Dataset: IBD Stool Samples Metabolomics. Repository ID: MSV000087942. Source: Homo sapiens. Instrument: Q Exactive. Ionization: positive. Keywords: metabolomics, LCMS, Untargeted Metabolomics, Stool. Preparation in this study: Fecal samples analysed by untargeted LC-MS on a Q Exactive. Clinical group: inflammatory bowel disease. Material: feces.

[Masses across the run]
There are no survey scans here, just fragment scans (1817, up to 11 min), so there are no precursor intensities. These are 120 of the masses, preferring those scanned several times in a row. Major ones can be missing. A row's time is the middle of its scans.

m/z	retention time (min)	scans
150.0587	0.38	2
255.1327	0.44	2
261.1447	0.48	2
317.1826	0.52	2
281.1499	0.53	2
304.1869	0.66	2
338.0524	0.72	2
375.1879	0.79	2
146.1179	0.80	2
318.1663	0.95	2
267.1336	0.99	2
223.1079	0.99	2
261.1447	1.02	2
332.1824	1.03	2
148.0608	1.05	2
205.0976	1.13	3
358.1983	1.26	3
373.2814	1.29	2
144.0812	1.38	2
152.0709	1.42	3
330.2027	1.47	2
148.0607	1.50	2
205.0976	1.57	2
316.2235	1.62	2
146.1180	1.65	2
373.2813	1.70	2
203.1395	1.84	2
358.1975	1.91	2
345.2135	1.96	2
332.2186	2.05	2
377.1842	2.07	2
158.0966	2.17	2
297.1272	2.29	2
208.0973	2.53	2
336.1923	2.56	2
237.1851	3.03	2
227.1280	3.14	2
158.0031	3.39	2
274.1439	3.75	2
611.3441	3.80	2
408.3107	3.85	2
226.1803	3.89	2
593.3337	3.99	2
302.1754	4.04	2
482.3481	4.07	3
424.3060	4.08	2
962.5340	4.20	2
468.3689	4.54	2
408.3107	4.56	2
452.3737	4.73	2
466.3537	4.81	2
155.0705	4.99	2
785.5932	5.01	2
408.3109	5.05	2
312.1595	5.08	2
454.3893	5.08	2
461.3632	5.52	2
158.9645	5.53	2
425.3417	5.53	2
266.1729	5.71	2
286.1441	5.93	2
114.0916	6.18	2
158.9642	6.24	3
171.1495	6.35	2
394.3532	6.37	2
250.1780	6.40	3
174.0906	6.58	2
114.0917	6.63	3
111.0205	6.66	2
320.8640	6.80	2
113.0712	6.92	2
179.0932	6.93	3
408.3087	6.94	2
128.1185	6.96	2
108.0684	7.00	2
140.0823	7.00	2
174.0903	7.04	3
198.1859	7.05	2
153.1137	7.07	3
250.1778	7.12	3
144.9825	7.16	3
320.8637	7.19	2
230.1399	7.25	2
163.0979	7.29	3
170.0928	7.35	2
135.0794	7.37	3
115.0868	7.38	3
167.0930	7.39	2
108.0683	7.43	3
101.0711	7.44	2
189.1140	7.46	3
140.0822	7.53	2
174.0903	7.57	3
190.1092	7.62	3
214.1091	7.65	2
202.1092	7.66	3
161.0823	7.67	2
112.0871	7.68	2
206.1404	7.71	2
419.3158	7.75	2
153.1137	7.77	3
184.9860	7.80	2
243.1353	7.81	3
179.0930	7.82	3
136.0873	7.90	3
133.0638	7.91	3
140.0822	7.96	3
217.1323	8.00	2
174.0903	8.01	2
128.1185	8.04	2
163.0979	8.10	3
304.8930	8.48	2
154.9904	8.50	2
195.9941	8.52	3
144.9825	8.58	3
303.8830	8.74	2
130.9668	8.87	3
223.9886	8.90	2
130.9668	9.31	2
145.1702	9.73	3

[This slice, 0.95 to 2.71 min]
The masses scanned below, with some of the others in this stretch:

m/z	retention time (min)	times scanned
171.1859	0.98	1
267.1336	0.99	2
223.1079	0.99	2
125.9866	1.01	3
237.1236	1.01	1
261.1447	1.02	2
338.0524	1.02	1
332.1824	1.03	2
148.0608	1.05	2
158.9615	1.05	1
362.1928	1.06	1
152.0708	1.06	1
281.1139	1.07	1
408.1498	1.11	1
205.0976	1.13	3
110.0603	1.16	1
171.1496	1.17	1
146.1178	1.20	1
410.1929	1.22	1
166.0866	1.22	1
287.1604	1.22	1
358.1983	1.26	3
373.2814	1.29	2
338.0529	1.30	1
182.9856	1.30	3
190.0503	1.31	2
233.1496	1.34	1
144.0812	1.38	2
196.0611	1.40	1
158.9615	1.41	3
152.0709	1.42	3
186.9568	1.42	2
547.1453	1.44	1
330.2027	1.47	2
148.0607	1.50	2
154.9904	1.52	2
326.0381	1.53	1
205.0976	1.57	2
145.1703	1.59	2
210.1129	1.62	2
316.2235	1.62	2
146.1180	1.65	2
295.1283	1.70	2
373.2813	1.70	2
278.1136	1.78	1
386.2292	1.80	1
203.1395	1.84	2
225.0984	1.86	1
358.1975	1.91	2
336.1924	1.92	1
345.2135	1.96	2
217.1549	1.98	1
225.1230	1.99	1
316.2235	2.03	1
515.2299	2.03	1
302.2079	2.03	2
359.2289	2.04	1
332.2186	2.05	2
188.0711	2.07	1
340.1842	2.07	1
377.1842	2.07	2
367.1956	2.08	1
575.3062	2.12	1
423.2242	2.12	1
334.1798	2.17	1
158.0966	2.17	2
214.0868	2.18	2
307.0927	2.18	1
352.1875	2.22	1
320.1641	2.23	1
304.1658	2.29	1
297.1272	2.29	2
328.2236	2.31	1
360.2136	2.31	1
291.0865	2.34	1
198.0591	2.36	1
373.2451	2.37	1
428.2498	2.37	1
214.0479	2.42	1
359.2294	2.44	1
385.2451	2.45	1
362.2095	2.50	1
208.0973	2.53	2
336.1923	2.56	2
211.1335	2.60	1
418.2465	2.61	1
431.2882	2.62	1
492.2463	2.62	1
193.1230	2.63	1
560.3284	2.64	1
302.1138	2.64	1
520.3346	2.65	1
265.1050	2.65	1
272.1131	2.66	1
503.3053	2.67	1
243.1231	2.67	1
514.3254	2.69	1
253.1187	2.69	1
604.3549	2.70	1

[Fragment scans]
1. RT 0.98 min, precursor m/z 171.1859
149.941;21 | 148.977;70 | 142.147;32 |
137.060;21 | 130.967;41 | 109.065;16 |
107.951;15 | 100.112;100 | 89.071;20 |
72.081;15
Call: The ion is C10H23N2+. This scan alone may not settle the call. Some main peaks are unassigned, so the spectrum may be mixed.

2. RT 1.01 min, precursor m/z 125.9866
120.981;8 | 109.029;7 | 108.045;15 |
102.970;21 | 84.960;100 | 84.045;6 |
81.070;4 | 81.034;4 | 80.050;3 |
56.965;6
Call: Likely calcium adduct ion: CaC3H4NO2+. Estimated probability 0.65.

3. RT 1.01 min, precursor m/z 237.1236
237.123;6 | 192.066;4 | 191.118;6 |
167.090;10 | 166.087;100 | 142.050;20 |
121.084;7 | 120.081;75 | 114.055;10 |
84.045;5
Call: [M+H]+ of Ala-phe (C12H16N2O3); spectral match. CC(N)C(=O)NC(Cc1ccccc1)C(=O)O Isomers are not excluded. Class: Organic acids and derivatives > Carboxylic acids and derivatives.
Peak assignments:
237.123 C12H17N2O3+ precursor
191.118 C11H15N2O+ (loss of CH2O2)
166.087 C9H12NO2+ from *NC(Cc1ccccc1)C(=O)O
120.081 C8H10N+ phenylalanine immonium

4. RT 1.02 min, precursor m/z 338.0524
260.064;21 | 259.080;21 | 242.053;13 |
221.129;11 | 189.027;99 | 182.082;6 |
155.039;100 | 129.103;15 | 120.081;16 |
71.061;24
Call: [M+H]+ of C8H15N7O2S3. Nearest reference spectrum famotidine, n1c(CSCCC(=N)NS(N)(=O)=O)csc1NC(=N)N; the fit is partial, so an isomer is as likely. (Organoheterocyclic compounds > Azoles).
Peak assignments:
259.080 C8H15N6S2+ (loss of HNO2S)
242.053 C8H12N5S2+ (loss of H4N2O2S)
189.027 C5H9N4S2+
155.039 C5H7N4S+
71.061 C3H7N2+

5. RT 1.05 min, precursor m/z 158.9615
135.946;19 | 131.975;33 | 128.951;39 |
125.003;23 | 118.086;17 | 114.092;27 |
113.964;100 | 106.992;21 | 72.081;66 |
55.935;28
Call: Reads as salt cluster ion. Estimated probability 0.80.

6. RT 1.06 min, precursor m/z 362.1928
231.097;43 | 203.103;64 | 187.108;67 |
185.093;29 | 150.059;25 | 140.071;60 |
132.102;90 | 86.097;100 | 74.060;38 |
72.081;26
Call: C15H28N3O7+; most likely C15H27N3O7 as [M+H]+. No structure assigned. Estimated probability 0.94.
Peak assignments:
231.097 C9H15N2O5+
203.103 C8H15N2O4+
187.108 C8H15N2O3+
185.093 C8H13N2O3+
140.071 C7H10NO2+
132.102 C6H14NO2+
86.097 C5H12N+
74.060 C3H8NO+
72.081 C4H10N+

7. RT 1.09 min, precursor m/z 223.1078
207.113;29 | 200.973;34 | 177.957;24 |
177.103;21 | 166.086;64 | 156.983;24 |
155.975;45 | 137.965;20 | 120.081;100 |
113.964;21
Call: [M+H]+ of C11H14N2O3; probably Glycyl-phenylalanine, NCC(=O)NC(Cc1ccccc1)C(=O)O or a near isomer. Estimated probability 0.85. Class: Carboxylic acids and derivatives.
Peak assignments:
177.103 C10H13N2O+ (loss of CH2O2)
166.086 C9H12NO2+ (loss of C2H3NO)
120.081 C8H10N+

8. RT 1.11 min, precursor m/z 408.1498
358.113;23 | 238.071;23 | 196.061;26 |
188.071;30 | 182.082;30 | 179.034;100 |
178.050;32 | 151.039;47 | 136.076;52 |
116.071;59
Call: C16H26NO11+; most likely C16H25NO11 as [M+H]+. No structure assigned. Estimated probability 0.92. Class: Organooxygen compounds.
Ranked candidates for C16H25NO11 [M+H]+:
COC1(C(=O)O)CC(O)C(NC(C)=O)C(C(OC(C)=O)C(O)COC(C)=O)O1 (in silico), p=0.06
COC1(C(=O)O)CC(OC(C)=O)C(NC(C)=O)C(C(O)C(O)COC(C)=O)O1, p=0.03
COC(COC(C)=O)C(OC(C)=O)C1OC(O)(C(=O)O)CC(O)C1NC(C)=O (in silico), p=0.03
something else, p=0.88
Peak assignments:
358.113 C15H20NO9+
196.061 C9H10NO4+
188.071 C11H10NO2+
182.082 C9H12NO3+
179.034 C9H7O4+
178.050 C9H8NO3+
151.039 C8H7O3+
136.076 C8H10NO+
116.071 C5H10NO2+

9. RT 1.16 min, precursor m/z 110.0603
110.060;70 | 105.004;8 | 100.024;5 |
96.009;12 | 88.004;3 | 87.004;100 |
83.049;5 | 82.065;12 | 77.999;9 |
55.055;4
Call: The ion is C6H8NO+. This scan alone may not settle the call. Some main peaks are unassigned, so the spectrum may be mixed.

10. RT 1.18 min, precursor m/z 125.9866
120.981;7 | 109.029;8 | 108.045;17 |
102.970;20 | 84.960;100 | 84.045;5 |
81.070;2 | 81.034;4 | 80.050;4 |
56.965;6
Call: Likely calcium adduct ion: CaC3H4NO2+. Estimated probability 0.65.

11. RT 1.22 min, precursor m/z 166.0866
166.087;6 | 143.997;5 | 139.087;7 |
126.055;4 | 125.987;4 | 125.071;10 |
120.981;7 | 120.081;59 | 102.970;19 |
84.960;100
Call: The ion is C9H12NO2+. Some main peaks are unassigned, so the spectrum may be mixed.

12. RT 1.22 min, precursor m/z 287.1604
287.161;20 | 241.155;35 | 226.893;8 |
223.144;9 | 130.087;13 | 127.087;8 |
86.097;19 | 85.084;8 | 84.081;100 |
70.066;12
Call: The ion is C13H23N2O5+. Estimated probability 0.99.
Peak assignments:
287.161 C13H23N2O5+ precursor
241.155 C12H21N2O3+ (loss of CH2O2)
223.144 C12H19N2O2+ (loss of CH2O2 + H2O)
130.087 C6H12NO2+
127.087 C6H11N2O+
86.097 C5H12N+
84.081 C5H10N+
70.066 C4H8N+

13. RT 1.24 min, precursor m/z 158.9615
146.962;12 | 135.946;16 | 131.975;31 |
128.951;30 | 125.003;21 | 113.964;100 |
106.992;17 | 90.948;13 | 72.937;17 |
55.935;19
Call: Reads as salt cluster ion. Estimated probability 0.80.

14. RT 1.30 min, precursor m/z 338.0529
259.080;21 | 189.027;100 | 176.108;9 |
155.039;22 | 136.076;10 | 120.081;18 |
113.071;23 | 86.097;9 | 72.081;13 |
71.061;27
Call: [M+H]+ of C8H15N7O2S3, probably famotidine, NC(N)=Nc1nc(CSCCC(N)=NS(N)(=O)=O)cs1. Estimated probability 0.81.
Ranked candidates for C8H15N7O2S3 [M+H]+:
famotidine, NC(N)=Nc1nc(CSCCC(N)=NS(N)(=O)=O)cs1, p=0.81
NOS(=O)N=C(N)CCSCc1csc(N=C(N)N)n1, p=0.05
NC(N)=Nc1nc(CSCCC2(N)NS(=O)(=O)N2)cs1, p=0.04
something else, p=0.10
Peak assignments:
259.080 C8H15N6S2+ from *N=C(N)CCSCc1csc(N=C(N)N)n1
189.027 C5H9N4S2+ from *SCc1csc(N=C(N)N)n1
155.039 C5H7N4S+ from *Cc1csc(N=C(N)N)n1
113.071 C5H9N2O+
72.081 C4H10N+
71.061 C3H7N2+

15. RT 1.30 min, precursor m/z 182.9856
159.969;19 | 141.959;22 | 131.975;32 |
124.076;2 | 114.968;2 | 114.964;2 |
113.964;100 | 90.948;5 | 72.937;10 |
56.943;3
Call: Reads as inorganic or metal-containing ion. Estimated probability 0.80.

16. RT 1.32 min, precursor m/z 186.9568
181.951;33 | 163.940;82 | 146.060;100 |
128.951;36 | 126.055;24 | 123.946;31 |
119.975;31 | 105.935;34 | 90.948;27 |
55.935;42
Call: Reads as inorganic or metal-containing ion. Estimated probability 0.80.

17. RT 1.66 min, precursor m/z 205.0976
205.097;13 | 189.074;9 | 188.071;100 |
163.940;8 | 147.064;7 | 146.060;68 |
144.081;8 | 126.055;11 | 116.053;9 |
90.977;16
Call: [M+H]+ of C11H12N2O2, probably Tryptophan, NC(Cc1c[nH]c2ccccc12)C(=O)O. This scan alone may not settle the call. Estimated probability 0.74.
Ranked candidates for C11H12N2O2 [M+H]+:
Tryptophan, NC(Cc1c[nH]c2ccccc12)C(=O)O, p=0.74
something else, p=0.26
Peak assignments:
205.097 C11H13N2O2+ precursor
188.071 C11H10NO2+ (loss of NH3)
146.060 C9H8NO+ (loss of C2H5NO)
144.081 C10H10N+ (loss of CH3NO2)
126.055 C6H8NO2+ (loss of C5H5N)

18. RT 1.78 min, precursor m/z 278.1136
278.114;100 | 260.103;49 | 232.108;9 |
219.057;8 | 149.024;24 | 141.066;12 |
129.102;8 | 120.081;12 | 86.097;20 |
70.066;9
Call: Tentative composition C13H16N3O4+. Estimated probability 0.51.
Peak assignments:
278.114 C13H16N3O4+ precursor
260.103 C13H14N3O3+ (loss of H2O)
232.108 C12H14N3O2+ (loss of CH2O2)
149.024 C8H5O3+
141.066 C6H9N2O2+
120.081 C8H10N+
86.097 C5H12N+
70.066 C4H8N+

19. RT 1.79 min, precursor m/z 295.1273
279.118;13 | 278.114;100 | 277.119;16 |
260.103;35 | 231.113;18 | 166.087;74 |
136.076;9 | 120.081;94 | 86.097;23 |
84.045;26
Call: Tentative composition C14H19N2O5+. Estimated probability 0.80.
Peak assignments:
277.119 C14H17N2O4+ (loss of H2O)
231.113 C13H15N2O2+ (loss of CH2O2 + H2O)
166.087 C9H12NO2+
136.076 C8H10NO+
120.081 C8H10N+
86.097 C5H12N+
84.045 C4H6NO+

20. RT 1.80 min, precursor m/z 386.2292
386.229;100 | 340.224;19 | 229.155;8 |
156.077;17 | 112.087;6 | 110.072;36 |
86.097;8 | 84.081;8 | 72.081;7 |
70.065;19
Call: Tentative composition C18H32N3O6+. Estimated probability 0.89. Class: Carboxylic acids and derivatives.
Peak assignments:
386.229 C18H32N3O6+ precursor
340.224 C17H30N3O4+ (loss of CH2O2)
229.155 C11H21N2O3+
156.077 C6H10N3O2+
112.087 C5H10N3+
110.072 C5H8N3+
86.097 C5H12N+
84.081 C5H10N+
72.081 C4H10N+
70.065 C4H8N+

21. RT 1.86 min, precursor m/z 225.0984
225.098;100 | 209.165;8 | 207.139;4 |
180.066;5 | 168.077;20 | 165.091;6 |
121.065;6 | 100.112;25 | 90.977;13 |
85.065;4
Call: Low-mass fragments fit 168.077 C7H10N3O2+, 121.065 C8H9O+, 100.112 C6H14N+, 85.065 C5H9O+. Formula: undetermined. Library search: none.

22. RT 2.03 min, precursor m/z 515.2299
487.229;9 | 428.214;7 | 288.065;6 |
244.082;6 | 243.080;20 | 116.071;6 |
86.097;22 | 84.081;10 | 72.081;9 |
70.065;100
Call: Low-mass fragments fit 116.071 C5H10NO2+, 86.097 C5H12N+, 84.081 C5H10N+, 72.081 C4H10N+, 70.065 C4H8N+. Formula: undetermined. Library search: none.

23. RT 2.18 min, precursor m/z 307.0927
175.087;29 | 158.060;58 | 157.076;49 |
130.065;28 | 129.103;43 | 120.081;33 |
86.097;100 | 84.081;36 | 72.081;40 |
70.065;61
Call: The ion is C14H15N2O6+. This ion alone may not settle the call. Estimated probability 0.90.
Peak assignments:
175.087 C10H11N2O+
158.060 C10H8NO+
157.076 C10H9N2+
130.065 C9H8N+
120.081 C8H10N+
84.081 C5H10N+
72.081 C4H10N+
70.065 C4H8N+

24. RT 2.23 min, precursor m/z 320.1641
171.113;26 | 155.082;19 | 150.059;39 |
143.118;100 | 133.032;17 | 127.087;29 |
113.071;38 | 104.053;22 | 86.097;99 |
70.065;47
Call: C13H26N3O4S+; most likely C13H25N3O4S as [M+H]+. No structure assigned. This scan alone may not settle the call. Estimated probability 0.93.
Ranked candidates for C13H25N3O4S [M+H]+:
Gly-Leu-Met, CSCCC(NC(=O)C(CC(C)C)NC(=O)CN)C(=O)O, p=0.19
Gly-Ile-Met, CCC(C)C(NC(=O)CN)C(=O)NC(CCSC)C(=O)O, p=0.04
something else, p=0.77
Peak assignments:
171.113 C8H15N2O2+
155.082 C7H11N2O2+
150.059 C5H12NO2S+
143.118 C7H15N2O+
133.032 C5H9O2S+
127.087 C6H11N2O+
113.071 C5H9N2O+
104.053 C4H10NS+
86.097 C5H12N+
70.065 C4H8N+

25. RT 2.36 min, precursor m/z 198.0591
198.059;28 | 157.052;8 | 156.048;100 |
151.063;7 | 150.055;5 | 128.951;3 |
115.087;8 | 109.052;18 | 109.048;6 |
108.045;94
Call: The ion is C9H12NO2S+. Estimated probability 1.00.
Peak assignments:
198.059 C9H12NO2S+ precursor
156.048 C7H10NOS+ (loss of C2H2O)
150.055 C8H8NO2+ (loss of CH4S)
109.052 C6H7NO+•
108.045 C6H6NO+ (loss of C3H6OS)

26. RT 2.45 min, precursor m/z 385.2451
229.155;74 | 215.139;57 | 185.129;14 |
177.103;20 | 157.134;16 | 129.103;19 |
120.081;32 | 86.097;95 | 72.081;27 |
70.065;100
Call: C18H33N4O5+; most likely C18H32N4O5 as [M+H]+. No structure assigned. Estimated probability 0.98. Class: Polypeptides.
Peak assignments:
229.155 C11H21N2O3+
215.139 C10H19N2O3+
185.129 C9H17N2O2+
177.103 C10H13N2O+
157.134 C8H17N2O+
129.103 C6H13N2O+
120.081 C8H10N+
86.097 C5H12N+
72.081 C4H10N+
70.065 C4H8N+

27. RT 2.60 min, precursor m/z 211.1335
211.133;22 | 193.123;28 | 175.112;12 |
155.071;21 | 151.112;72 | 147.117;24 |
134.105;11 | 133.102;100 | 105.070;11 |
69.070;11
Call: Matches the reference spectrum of Jasmonic acid. Formula C12H18O3, ion [M+H]+, structure C1CC(=O)C(CC=CCC)C1CC(=O)O. Class: Lipids and lipid-like molecules / Fatty Acyls.
Peak assignments:
211.133 C12H19O3+ precursor
193.123 C12H17O2+ (loss of H2O)
175.112 C12H15O+ (loss of 2 H2O)
155.071 C8H11O3+ from *CC1C(=O)CCC1CC(=O)O
151.112 C10H15O+ from *C1CCC(=O)C1CC=CCC
147.117 C11H15+ (loss of CH2O2 + H2O)
133.102 C10H13+ (loss of C2H6O3)
105.070 C8H9+
69.070 C5H9+ from *CC=CCC

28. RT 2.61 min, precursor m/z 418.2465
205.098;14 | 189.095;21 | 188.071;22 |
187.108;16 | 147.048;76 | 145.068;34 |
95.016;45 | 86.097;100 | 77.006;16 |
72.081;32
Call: C21H32N5O4+; most likely C21H31N5O4 as [M+H]+. No structure assigned. Estimated probability 0.84. Class: Diazinanes. This scan alone may not settle the call.
Ranked candidates for C21H31N5O4 [M+H]+:
O=C1CC2(CCCC2)C(O)C(=O)N1CCCCN1CCN(c2ncc(O)cn2)CC1, p=0.31
O=C1CC2(CCCC2)C(C(=O)NCCCCN2CCN(c3ncc(O)cn3)CC2)O1 (in silico), p=0.06
something else, p=0.63
Peak assignments:
205.098 C11H13N2O2+
188.071 C11H10NO2+
187.108 C8H15N2O3+
86.097 C5H12N+
72.081 C4H10N+

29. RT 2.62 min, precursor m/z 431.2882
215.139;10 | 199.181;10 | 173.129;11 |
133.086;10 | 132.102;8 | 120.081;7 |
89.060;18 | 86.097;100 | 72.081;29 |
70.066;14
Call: Low-mass fragments fit 173.129 C8H17N2O2+, 133.086 C6H13O3+, 132.102 C6H14NO2+, 120.081 C8H10N+, 89.060 C4H9O2+, 86.097 C5H12N+, 72.081 C4H10N+, 70.066 C4H8N+. Formula: undetermined. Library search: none.

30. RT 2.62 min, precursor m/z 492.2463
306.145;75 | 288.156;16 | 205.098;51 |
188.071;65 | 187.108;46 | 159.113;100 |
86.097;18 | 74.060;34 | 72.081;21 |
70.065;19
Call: C23H34N5O7+; most likely C23H33N5O7 as [M+H]+. No structure assigned. Estimated probability 0.99.
Ranked candidates for C23H33N5O7 [M+H]+:
CC(C)C(NC(=O)C(N)CO)C(=O)NC(C(=O)NC(Cc1c[nH]c2ccccc12)C(=O)O)C(C)O (in silico), p=0.21
something else, p=0.79
Peak assignments:
306.145 C15H20N3O4+
288.156 C12H22N3O5+
205.098 C11H13N2O2+
188.071 C11H10NO2+
187.108 C8H15N2O3+
159.113 C7H15N2O2+
86.097 C5H12N+
74.060 C3H8NO+
72.081 C4H10N+
70.065 C4H8N+

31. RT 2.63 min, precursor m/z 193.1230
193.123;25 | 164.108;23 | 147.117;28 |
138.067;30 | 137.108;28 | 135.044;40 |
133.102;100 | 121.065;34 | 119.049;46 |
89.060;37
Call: Appears at about the same time as scan 27, and the two masses fit one molecule, C12H18O3, as [M+H]+ there and [M+H-H2O]+ here. That would make the ion C12H17O2+.
Peak assignments:
193.123 C12H17O2+ precursor
147.117 C11H15+ (loss of CH2O2)
135.044 C8H7O2+ (loss of C4H10)
133.102 C10H13+ (loss of C2H4O2)
121.065 C8H9O+ (loss of C4H8O)
119.049 C8H7O+ (loss of C4H10O)

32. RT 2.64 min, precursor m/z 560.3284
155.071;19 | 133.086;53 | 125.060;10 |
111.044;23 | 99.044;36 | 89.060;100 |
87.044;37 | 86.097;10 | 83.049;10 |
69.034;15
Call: C24H50NO13+; most likely C24H46O13 as [M+NH4]+. No structure assigned. Estimated probability 0.98.
Peak assignments:
155.071 C8H11O3+
133.086 C6H13O3+
125.060 C7H9O2+
111.044 C6H7O2+
99.044 C5H7O2+
89.060 C4H9O2+
87.044 C4H7O2+
83.049 C5H7O+
69.034 C4H5O+

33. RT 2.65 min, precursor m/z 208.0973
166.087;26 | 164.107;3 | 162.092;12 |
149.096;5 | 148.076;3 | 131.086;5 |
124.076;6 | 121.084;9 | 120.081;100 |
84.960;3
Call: [M+H]+ of C11H13NO3. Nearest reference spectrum N-acetylphenylalanine, CC(=O)NC(Cc1ccccc1)C(=O)O; the fit is partial, so an isomer is as likely. Belongs to Carboxylic acids and derivatives.
Peak assignments:
166.087 C9H12NO2+ (loss of C2H2O)
162.092 C10H12NO+ (loss of CH2O2)
120.081 C8H10N+ (loss of C3H4O3)

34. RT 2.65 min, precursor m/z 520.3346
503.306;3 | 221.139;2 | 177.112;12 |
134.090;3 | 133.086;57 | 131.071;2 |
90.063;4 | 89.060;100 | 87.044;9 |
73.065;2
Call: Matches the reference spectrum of undecaethylene glycol. Formula C22H46O12, ion [M+NH4]+, structure OCCOCCOCCOCCOCCOCCOCCOCCOCCOCCOCCO. Belongs to Organic oxygen compounds > Organooxygen compounds.
Peak assignments:
503.306 C22H47O12+ (loss of NH3)
221.139 C10H21O5+ from *CCOCCOCCOCCOCCO
177.112 C8H17O4+ from *CCOCCOCCOCCO
133.086 C6H13O3+ from *CCOCCOCCO
131.071 C6H11O3+
89.060 C4H9O2+ from *CCOCCO
87.044 C4H7O2+
73.065 C4H9O+

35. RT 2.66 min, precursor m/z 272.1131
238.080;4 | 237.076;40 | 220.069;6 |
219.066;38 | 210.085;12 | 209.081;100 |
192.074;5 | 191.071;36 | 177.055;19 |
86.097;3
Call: C12H18NO6+; most likely C12H14O6 as [M+NH4]+. No structure assigned. Estimated probability 0.99. Class: Phenylpropanoic acids.
Peak assignments:
237.076 C12H13O5+ (loss of H2O + NH3)
219.066 C12H11O4+ (loss of 2 H2O + NH3)
209.081 C11H13O4+ (loss of CH5NO2)
191.071 C11H11O3+
177.055 C10H9O3+

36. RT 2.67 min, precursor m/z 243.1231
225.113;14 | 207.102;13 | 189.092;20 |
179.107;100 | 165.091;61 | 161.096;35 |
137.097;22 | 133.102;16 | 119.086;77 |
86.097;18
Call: Formula C12H18O5 ([M+H]+), rings plus double bonds: 4. No structure assigned.
Peak assignments:
225.113 C12H17O4+ (loss of H2O)
207.102 C12H15O3+ (loss of 2 H2O)
189.092 C12H13O2+ (loss of 3 H2O)
179.107 C11H15O2+ (loss of CH2O2 + H2O)
165.091 C10H13O2+ (loss of C2H6O3)
161.096 C11H13O+
137.097 C9H13O+
133.102 C10H13+
119.086 C9H11+

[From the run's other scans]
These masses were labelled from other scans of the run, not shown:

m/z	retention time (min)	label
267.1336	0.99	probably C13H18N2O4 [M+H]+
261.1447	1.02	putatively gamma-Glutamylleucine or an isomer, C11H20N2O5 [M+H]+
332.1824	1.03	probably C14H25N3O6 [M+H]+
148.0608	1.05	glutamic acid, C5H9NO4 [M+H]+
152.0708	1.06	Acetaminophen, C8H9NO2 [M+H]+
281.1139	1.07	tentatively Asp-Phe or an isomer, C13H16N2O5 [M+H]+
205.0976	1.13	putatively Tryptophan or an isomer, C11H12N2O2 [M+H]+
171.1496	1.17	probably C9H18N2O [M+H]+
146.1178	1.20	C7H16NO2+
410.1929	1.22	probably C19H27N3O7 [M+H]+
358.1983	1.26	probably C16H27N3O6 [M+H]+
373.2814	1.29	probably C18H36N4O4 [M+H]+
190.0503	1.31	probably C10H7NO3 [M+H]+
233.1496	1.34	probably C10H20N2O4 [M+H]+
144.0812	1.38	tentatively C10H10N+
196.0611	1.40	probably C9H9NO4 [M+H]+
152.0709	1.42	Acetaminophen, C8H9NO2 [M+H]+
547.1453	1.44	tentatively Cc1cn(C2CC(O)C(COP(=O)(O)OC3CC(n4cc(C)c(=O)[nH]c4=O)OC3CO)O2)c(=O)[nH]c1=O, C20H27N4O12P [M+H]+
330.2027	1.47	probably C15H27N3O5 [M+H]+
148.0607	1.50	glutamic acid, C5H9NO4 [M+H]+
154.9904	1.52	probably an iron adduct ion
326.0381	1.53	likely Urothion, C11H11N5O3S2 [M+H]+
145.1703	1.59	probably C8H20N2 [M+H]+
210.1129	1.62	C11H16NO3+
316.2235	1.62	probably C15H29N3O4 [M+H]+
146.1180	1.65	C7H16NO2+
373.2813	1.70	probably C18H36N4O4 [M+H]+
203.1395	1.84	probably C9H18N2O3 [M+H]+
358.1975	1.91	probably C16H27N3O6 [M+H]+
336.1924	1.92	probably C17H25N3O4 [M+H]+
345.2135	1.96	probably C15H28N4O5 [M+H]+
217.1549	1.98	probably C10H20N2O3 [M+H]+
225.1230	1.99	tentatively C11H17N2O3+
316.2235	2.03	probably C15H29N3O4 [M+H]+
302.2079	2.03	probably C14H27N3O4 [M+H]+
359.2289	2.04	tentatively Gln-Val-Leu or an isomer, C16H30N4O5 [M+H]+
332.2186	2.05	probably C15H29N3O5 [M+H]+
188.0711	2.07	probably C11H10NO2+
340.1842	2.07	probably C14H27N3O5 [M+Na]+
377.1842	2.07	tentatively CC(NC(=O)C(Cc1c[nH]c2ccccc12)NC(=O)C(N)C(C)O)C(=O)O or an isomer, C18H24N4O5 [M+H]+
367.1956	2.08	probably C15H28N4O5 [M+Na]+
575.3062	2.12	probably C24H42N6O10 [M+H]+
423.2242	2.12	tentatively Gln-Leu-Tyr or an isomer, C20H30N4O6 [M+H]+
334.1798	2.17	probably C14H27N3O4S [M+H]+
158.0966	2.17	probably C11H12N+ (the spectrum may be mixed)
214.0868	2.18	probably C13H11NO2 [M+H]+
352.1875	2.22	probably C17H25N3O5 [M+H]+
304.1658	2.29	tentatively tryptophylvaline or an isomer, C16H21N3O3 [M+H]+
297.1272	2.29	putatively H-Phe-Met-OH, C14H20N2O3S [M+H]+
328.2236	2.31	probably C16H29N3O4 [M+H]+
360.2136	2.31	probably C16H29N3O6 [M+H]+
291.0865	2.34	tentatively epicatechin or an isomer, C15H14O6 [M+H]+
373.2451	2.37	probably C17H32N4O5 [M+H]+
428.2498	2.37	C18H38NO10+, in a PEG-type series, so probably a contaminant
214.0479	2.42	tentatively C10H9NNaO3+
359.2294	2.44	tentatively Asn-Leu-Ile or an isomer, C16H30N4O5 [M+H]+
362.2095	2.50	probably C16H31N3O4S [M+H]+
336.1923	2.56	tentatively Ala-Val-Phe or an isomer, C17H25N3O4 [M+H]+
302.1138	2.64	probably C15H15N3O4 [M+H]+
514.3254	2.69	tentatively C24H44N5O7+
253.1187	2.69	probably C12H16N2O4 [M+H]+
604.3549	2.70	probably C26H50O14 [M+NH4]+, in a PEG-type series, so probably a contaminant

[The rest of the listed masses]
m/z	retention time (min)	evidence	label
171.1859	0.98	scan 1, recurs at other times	probably C10H23N2+ (the spectrum may be mixed) (perhaps background, or a peak's tail)
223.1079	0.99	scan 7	likely Glycyl-phenylalanine or an isomer, C11H14N2O3 [M+H]+
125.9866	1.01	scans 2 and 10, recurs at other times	probably a calcium adduct ion (perhaps background, or a peak's tail)
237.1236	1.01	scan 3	putatively Ala-phe, C12H16N2O3 [M+H]+
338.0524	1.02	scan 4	tentatively famotidine or an isomer, C8H15N7O2S3 [M+H]+
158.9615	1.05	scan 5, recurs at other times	probably a salt cluster ion (perhaps background, or a peak's tail)
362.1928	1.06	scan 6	probably C15H27N3O7 [M+H]+
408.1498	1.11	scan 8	probably C16H25NO11 [M+H]+
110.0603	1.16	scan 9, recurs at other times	probably C6H8NO+ (the spectrum may be mixed) (perhaps background, or a peak's tail)
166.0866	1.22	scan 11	probably C9H12NO2+ (the spectrum may be mixed)
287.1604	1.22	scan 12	C13H23N2O5+
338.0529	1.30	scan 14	likely famotidine, C8H15N7O2S3 [M+H]+
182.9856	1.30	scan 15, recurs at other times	probably an inorganic or metal-containing ion (perhaps background, or a peak's tail)
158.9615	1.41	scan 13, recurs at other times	probably a salt cluster ion (perhaps background, or a peak's tail)
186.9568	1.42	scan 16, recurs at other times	probably an inorganic or metal-containing ion (perhaps background, or a peak's tail)
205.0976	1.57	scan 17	likely Tryptophan, C11H12N2O2 [M+H]+
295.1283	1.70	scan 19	tentatively C14H19N2O5+
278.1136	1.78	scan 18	tentatively C13H16N3O4+
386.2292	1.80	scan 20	tentatively C18H32N3O6+
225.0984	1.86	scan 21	unknown
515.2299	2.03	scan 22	unknown
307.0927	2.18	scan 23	probably C14H15N2O6+
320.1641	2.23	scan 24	probably C13H25N3O4S [M+H]+
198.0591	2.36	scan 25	C9H12NO2S+
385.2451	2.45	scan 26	probably C18H32N4O5 [M+H]+
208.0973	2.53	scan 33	tentatively N-acetylphenylalanine or an isomer, C11H13NO3 [M+H]+
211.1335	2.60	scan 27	putatively Jasmonic acid, C12H18O3 [M+H]+
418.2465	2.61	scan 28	probably C21H31N5O4 [M+H]+
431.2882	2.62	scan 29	unknown
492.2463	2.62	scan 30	probably C23H33N5O7 [M+H]+
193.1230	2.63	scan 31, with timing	probably [M+H-H2O]+ of the molecule that gives 211.1335 (putatively Jasmonic acid)
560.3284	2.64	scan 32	probably C24H46O13 [M+NH4]+, in a PEG-type series, so probably a contaminant
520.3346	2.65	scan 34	putatively undecaethylene glycol, C22H46O12 [M+NH4]+, usually a lab contaminant
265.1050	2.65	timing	probably [M+Na]+ of the molecule that gives 243.1231 (C12H18O5)
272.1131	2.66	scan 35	probably C12H14O6 [M+NH4]+
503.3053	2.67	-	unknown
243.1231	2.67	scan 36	probably C12H18O5 [M+H]+

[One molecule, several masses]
- At 2.60 min, 2 masses probably come from one molecule, putatively Jasmonic acid (C12H18O3): 211.1335 [M+H]+ and 193.1230 [M+H-H2O]+.
- At 2.67 min, 2 masses probably come from one molecule, C12H18O5: 243.1231 [M+H]+ and 265.1050 [M+Na]+.